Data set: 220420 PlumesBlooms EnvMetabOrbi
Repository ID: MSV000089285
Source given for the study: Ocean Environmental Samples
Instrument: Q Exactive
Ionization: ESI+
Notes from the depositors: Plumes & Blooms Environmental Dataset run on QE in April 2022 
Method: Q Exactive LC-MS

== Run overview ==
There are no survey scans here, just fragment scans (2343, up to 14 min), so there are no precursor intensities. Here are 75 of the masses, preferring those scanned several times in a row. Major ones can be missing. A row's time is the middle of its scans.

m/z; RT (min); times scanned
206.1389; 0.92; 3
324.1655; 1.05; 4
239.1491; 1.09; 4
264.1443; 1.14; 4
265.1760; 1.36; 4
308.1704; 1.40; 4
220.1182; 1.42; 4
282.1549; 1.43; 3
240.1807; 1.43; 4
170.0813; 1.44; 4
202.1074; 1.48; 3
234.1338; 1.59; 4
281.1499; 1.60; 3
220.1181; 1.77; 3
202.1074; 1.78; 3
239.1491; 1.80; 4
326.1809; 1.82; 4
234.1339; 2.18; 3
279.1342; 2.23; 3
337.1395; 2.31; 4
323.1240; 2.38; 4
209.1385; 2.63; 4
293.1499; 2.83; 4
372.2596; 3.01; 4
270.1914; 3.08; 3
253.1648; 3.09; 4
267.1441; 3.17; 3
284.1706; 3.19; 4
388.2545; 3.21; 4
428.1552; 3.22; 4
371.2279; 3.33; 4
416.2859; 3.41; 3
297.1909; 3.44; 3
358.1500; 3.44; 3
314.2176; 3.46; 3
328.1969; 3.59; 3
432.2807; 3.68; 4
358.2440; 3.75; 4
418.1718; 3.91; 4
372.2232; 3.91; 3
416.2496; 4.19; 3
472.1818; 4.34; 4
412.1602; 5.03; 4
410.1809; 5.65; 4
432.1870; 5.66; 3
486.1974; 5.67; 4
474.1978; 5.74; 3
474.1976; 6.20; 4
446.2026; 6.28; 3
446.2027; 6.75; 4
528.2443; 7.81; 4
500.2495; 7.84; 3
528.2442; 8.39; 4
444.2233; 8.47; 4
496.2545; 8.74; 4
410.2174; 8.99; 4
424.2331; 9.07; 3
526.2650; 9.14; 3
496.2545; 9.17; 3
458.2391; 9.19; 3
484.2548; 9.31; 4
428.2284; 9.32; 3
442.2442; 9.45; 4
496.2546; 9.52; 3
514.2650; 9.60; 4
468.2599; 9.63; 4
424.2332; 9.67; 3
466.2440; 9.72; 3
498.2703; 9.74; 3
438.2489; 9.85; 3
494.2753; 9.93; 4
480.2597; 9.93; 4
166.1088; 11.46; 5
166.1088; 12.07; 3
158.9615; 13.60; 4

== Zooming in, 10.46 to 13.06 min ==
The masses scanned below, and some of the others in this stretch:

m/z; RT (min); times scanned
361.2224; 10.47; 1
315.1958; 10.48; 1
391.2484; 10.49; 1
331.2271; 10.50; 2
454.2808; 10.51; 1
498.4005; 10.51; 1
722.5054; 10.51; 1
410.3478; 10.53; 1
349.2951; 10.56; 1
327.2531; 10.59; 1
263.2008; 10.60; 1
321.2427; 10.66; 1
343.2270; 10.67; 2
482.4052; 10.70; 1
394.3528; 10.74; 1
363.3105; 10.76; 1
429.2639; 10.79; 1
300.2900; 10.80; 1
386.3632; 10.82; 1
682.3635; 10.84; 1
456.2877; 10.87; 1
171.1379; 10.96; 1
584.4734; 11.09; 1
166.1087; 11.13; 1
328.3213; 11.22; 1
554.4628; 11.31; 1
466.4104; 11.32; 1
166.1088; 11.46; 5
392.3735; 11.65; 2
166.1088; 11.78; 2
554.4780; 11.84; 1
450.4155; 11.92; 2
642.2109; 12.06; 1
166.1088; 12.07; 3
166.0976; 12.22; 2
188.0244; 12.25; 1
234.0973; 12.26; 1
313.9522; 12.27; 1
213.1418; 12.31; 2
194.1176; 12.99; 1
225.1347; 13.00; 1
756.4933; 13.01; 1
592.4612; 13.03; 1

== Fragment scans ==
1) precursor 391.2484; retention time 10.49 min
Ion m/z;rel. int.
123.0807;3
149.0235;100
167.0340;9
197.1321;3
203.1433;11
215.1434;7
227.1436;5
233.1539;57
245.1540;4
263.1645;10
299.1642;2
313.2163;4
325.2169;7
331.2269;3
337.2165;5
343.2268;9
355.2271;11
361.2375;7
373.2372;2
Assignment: Ion formula C23H35O5+; adduct and structure open. (p = 0.99).
Peak assignments: m/z 361.2375 C22H33O4+; m/z 355.2271 C23H31O3+; m/z 343.2268 C22H31O3+; m/z 337.2165 C23H29O2+; m/z 325.2169 C22H29O2+; m/z 263.1645 C16H23O3+; m/z 233.1539 C15H21O2+; m/z 227.1436 C16H19O+; m/z 215.1434 C15H19O+; m/z 203.1433 C14H19O+; m/z 167.0340 C8H7O4+; m/z 149.0235 C8H5O3+

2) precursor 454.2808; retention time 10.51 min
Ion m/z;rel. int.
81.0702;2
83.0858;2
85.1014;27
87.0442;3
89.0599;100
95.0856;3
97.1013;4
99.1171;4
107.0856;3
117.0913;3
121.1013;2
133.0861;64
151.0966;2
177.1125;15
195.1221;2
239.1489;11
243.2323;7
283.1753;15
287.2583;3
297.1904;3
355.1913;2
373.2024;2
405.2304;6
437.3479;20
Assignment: Ion C24H40NO7+, likely [M+NH4]+ of C24H36O7; structure open. (p = 0.81).
Peak assignments: m/z 283.1753 C12H27O7+; m/z 243.2323 C15H31O2+; m/z 239.1489 C10H23O6+; m/z 85.1014 C6H13+

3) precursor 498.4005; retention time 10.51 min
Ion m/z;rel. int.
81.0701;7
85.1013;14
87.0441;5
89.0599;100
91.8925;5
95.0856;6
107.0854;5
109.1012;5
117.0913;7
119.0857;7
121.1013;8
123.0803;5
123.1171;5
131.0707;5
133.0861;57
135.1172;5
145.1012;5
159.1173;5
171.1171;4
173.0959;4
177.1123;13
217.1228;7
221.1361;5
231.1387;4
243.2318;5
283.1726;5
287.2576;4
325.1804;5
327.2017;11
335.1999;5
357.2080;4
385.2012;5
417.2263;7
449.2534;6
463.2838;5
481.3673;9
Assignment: Ion C25H56NO8+, likely [M+NH4]+ of C25H52O8; structure open. (p = 0.94). Likely class: Organooxygen compounds.
Structure candidates for C25H52O8 [M+NH4]+, most likely first: CCCCCCCCCCCOCCOCCOCCOCCOCCOCCOCCO, p=0.37; not listed, p=0.63
Peak assignments: m/z 327.2017 C14H31O8+; m/z 243.2318 C15H31O2+; m/z 231.1387 C15H19O2+; m/z 217.1228 C14H17O2+; m/z 177.1123 C8H17O4+; m/z 173.0959 C12H13O+; m/z 171.1171 C13H15+; m/z 159.1173 C12H15+; m/z 145.1012 C11H13+; m/z 135.1172 C10H15+; m/z 133.0861 C6H13O3+; m/z 131.0707 C6H11O3+; m/z 123.1171 C9H15+; m/z 123.0803 C8H11O+; m/z 121.1013 C9H13+; m/z 119.0857 C9H11+; m/z 117.0913 C6H13O2+; m/z 109.1012 C8H13+; m/z 107.0854 C8H11+; m/z 95.0856 C7H11+; m/z 89.0599 C4H9O2+; m/z 87.0441 C4H7O2+; m/z 85.1013 C6H13+; m/z 81.0701 C6H9+

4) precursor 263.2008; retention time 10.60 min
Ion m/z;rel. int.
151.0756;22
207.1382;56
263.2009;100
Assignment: Ion formula C17H27O2+; adduct and structure open. (p = 0.98).
Peak assignments: m/z 263.2009 precursor; m/z 207.1382 C13H19O2+; m/z 151.0756 C9H11O2+

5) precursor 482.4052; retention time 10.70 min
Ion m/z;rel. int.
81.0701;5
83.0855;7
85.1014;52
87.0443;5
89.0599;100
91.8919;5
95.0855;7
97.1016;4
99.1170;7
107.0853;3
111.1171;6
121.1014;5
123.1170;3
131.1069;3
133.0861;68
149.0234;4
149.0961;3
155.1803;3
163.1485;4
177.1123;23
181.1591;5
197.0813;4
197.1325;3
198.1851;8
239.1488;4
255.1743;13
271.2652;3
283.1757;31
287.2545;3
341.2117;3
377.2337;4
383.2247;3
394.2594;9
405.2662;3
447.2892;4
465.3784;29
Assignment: Ion C25H56NO7+, likely [M+NH4]+ of C25H52O7; structure open. (p = 0.95). Likely class: Organooxygen compounds.
Peak assignments: m/z 465.3784 C25H53O7+; m/z 283.1757 C12H27O7+; m/z 239.1488 C10H23O6+; m/z 198.1851 C12H24NO+; m/z 181.1591 C12H21O+; m/z 163.1485 C12H19+; m/z 121.1014 C9H13+; m/z 111.1171 C8H15+; m/z 99.1170 C7H15+; m/z 97.1016 C7H13+; m/z 95.0855 C7H11+; m/z 87.0443 C4H7O2+; m/z 85.1014 C6H13+; m/z 83.0855 C6H11+; m/z 81.0701 C6H9+

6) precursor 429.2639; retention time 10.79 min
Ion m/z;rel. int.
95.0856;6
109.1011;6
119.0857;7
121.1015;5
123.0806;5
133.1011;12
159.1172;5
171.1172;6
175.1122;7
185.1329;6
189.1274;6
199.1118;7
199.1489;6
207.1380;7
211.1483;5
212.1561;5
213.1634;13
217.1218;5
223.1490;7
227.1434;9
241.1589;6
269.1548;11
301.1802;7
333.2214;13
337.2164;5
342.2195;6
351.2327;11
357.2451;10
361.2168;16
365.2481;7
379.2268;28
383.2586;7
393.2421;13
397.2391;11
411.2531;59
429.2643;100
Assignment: Ion formula C26H37O5+; adduct and structure open. (p = 0.99).
Peak assignments: m/z 429.2643 precursor; m/z 411.2531 C26H35O4+; m/z 397.2391 C25H33O4+; m/z 393.2421 C26H33O3+; m/z 383.2586 C25H35O3+; m/z 379.2268 C25H31O3+; m/z 365.2481 C25H33O2+; m/z 361.2168 C25H29O2+; m/z 351.2327 C24H31O2+; m/z 342.2195 C22H30O3+•; m/z 337.2164 C23H29O2+; m/z 333.2214 C24H29O+; m/z 301.1802 C19H25O3+; m/z 269.1548 C18H21O2+; m/z 241.1589 C17H21O+; m/z 227.1434 C16H19O+; m/z 223.1490 C17H19+; m/z 217.1218 C14H17O2+; m/z 213.1634 C16H21+; m/z 211.1483 C16H19+; m/z 207.1380 C13H19O2+; m/z 199.1489 C15H19+; m/z 199.1118 C14H15O+; m/z 189.1274 C13H17O+; m/z 185.1329 C14H17+; m/z 175.1122 C12H15O+; m/z 171.1172 C13H15+; m/z 159.1172 C12H15+; m/z 133.1011 C10H13+; m/z 123.0806 C8H11O+; m/z 121.1015 C9H13+; m/z 119.0857 C9H11+; m/z 109.1011 C8H13+; m/z 95.0856 C7H11+

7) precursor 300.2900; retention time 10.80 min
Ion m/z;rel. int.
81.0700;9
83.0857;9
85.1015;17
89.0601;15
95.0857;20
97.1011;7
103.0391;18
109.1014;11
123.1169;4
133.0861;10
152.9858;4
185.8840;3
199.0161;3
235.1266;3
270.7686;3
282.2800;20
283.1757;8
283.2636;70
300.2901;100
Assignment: [M+H]+ of C18H37NO2; probably Palmitoylethanolamide, CCCCCCCCCCCCCCCC(=O)NCCO or a near isomer. (p = 0.74). Likely class: Organonitrogen compounds.
Peak assignments: m/z 300.2901 precursor; m/z 283.2636 C18H35O2+; m/z 282.2800 C18H36NO+; m/z 123.1169 C9H15+; m/z 109.1014 C8H13+; m/z 97.1011 C7H13+; m/z 95.0857 C7H11+; m/z 85.1015 C6H13+; m/z 83.0857 C6H11+; m/z 81.0700 C6H9+

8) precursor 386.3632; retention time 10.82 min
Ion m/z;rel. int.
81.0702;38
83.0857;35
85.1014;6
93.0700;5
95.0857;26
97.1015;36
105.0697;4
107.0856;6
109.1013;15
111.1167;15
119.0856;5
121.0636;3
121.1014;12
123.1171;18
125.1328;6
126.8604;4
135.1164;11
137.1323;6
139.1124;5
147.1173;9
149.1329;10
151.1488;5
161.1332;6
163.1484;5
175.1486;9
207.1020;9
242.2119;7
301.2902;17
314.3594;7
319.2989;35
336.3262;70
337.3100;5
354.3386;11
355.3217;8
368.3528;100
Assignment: Ion C23H48NO3+, likely [M+H]+ of C23H47NO3; structure open. (p = 0.87). Likely class: Fatty Acyls.
Peak assignments: m/z 368.3528 C23H46NO2+; m/z 355.3217 C22H43O3+; m/z 337.3100 C22H41O2+; m/z 336.3262 C22H42NO+; m/z 319.2989 C22H39O+; m/z 301.2902 C22H37+; m/z 242.2119 C14H28NO2+; m/z 175.1486 C13H19+; m/z 163.1484 C12H19+; m/z 161.1332 C12H17+; m/z 151.1488 C11H19+; m/z 149.1329 C11H17+; m/z 147.1173 C11H15+; m/z 139.1124 C9H15O+; m/z 137.1323 C10H17+; m/z 135.1164 C10H15+; m/z 125.1328 C9H17+; m/z 123.1171 C9H15+; m/z 121.1014 C9H13+; m/z 119.0856 C9H11+; m/z 111.1167 C8H15+; m/z 109.1013 C8H13+; m/z 107.0856 C8H11+; m/z 105.0697 C8H9+; m/z 97.1015 C7H13+; m/z 95.0857 C7H11+; m/z 93.0700 C7H9+; m/z 85.1014 C6H13+; m/z 83.0857 C6H11+; m/z 81.0702 C6H9+

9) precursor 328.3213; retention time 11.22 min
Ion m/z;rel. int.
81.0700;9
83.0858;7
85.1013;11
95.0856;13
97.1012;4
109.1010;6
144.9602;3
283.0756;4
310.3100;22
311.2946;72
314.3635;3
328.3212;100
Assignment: [M+H]+ of C20H41NO2; probably NAE 18:0, CCCCCCCCCCCCCCCCCC(=O)NCCO or a near isomer. (p = 0.82). Likely class: Organonitrogen compounds.
Peak assignments: m/z 328.3212 precursor; m/z 311.2946 C20H39O2+; m/z 310.3100 C20H40NO+; m/z 109.1010 C8H13+; m/z 97.1012 C7H13+; m/z 95.0856 C7H11+; m/z 85.1013 C6H13+; m/z 83.0858 C6H11+; m/z 81.0700 C6H9+

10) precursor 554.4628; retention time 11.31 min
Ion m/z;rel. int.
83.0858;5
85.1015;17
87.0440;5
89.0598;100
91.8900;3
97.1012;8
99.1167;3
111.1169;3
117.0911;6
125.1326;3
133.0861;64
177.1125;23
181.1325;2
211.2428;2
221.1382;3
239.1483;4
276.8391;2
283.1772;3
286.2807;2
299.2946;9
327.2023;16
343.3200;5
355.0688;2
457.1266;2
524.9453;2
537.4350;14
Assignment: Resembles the [M+NH4]+ spectrum of Polidocanol (CCCCCCCCCCCCOCCOCCOCCOCCOCCOCCOCCOCCOCCO, m/z 600.4681); the precursor differs by -CH2O2. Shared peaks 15, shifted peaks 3. Formula C29H60O8, [M+NH4]+. Treat the relationship as a lead only.
Peak assignments: m/z 537.4350 C29H61O8+; m/z 327.2023 C14H31O8+; m/z 239.1483 C10H23O6+; m/z 211.2428 C15H31+; m/z 125.1326 C9H17+; m/z 117.0911 C6H13O2+; m/z 111.1169 C8H15+; m/z 99.1167 C7H15+; m/z 97.1012 C7H13+; m/z 87.0440 C4H7O2+; m/z 85.1015 C6H13+; m/z 83.0858 C6H11+

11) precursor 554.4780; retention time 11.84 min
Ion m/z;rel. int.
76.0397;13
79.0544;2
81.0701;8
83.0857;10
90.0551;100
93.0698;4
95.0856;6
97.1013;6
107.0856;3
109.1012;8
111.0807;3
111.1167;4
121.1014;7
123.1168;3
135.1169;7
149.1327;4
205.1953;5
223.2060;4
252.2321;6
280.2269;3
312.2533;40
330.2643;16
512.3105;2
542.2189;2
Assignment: Ion formula C33H64NO5+; adduct and structure open. (p = 1.00). Likely class: Carboxylic acids and derivatives.
Peak assignments: m/z 330.2643 C18H36NO4+; m/z 312.2533 C18H34NO3+; m/z 252.2321 C16H30NO+; m/z 223.2060 C15H27O+; m/z 205.1953 C15H25+; m/z 149.1327 C11H17+; m/z 135.1169 C10H15+; m/z 121.1014 C9H13+; m/z 109.1012 C8H13+; m/z 97.1013 C7H13+; m/z 95.0856 C7H11+; m/z 93.0698 C7H9+; m/z 90.0551 C3H8NO2+; m/z 83.0857 C6H11+; m/z 81.0701 C6H9+; m/z 76.0397 C2H6NO2+

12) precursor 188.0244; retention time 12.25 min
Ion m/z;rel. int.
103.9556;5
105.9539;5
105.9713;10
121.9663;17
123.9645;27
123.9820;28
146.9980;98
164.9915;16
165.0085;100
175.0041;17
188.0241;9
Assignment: Likely iron adduct ion: FeC5H12N2O2+. (p = 0.81)

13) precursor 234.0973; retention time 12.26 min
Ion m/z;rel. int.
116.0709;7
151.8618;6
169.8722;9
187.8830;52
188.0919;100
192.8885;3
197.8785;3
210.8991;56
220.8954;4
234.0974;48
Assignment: Ion C9H16NO6+, likely [M+H]+ of C9H15NO6; structure open.

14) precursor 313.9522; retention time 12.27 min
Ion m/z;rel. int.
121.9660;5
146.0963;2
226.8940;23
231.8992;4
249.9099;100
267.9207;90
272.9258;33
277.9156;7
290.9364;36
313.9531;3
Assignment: Likely inorganic or metal-containing ion. (p = 0.80)

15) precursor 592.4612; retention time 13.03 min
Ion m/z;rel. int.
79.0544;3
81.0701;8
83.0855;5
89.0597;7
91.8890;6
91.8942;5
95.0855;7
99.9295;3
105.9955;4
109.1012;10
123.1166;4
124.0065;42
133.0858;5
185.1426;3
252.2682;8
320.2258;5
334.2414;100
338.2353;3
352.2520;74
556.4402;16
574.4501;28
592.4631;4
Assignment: Ion C32H66NO6S+, likely [M+H]+ of C32H65NO6S; structure open. (p = 0.94). Likely class: Fatty Acyls.
Structure candidates for C32H65NO6S [M+H]+, most likely first: CC(C)CCCCCCCCCCCC(O)C(CS(=O)(=O)O)NC(=O)C(O)CCCCCCCCCCC(C)C, p=0.23; CCCCCCCCCCCCCCC(O)C(CS(=O)(=O)O)NC(=O)C(O)CCCCCCCCCCCCC, p=0.03; not listed, p=0.74
Peak assignments: m/z 592.4631 precursor; m/z 574.4501 C32H64NO5S+; m/z 556.4402 C32H62NO4S+; m/z 352.2520 C17H38NO4S+; m/z 334.2414 C17H36NO3S+; m/z 320.2258 C16H34NO3S+; m/z 252.2682 C17H34N+; m/z 124.0065 C2H6NO3S+; m/z 123.1166 C9H15+; m/z 109.1012 C8H13+; m/z 95.0855 C7H11+; m/z 83.0855 C6H11+; m/z 81.0701 C6H9+

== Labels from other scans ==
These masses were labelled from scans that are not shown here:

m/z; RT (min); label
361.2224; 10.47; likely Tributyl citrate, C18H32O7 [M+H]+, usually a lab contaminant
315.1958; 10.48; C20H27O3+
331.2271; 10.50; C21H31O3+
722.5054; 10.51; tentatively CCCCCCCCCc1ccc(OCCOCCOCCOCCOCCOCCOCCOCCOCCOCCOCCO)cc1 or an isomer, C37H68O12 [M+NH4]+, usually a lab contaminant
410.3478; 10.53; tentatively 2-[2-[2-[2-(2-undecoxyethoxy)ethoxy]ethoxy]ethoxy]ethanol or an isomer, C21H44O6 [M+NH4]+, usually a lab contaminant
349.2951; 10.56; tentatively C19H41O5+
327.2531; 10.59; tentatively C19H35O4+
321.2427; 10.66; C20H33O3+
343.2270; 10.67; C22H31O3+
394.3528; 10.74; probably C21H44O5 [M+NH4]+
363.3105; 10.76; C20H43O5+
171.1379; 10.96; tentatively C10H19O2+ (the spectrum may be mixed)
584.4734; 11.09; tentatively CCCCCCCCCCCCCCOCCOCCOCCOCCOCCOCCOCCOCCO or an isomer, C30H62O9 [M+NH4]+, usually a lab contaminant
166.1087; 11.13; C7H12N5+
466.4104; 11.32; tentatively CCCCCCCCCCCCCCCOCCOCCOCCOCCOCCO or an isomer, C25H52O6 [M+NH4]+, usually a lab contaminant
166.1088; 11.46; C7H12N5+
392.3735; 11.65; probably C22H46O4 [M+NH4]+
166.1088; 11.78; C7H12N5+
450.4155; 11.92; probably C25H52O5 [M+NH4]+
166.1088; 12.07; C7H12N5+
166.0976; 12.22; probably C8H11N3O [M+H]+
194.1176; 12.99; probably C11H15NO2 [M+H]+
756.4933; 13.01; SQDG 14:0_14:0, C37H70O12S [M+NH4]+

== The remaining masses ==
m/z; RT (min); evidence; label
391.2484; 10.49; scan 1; C23H35O5+
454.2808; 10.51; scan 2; probably C24H36O7 [M+NH4]+
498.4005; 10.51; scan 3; probably C25H52O8 [M+NH4]+
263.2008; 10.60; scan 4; C17H27O2+
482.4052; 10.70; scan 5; probably C25H52O7 [M+NH4]+
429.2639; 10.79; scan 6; C26H37O5+
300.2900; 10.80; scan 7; likely Palmitoylethanolamide or an isomer, C18H37NO2 [M+H]+
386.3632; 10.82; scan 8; probably C23H47NO3 [M+H]+
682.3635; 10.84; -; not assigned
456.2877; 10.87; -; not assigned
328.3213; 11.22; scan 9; likely NAE 18:0 or an isomer, C20H41NO2 [M+H]+
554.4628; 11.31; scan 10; probably C29H60O8 [M+NH4]+, in a PEG-type series, so probably a contaminant
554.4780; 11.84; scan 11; C33H64NO5+
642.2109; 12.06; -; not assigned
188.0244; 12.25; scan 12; probably an iron adduct ion
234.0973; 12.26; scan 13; probably C9H15NO6 [M+H]+
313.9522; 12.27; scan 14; probably an inorganic or metal-containing ion
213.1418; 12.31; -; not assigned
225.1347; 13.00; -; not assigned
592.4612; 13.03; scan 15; probably C32H65NO6S [M+H]+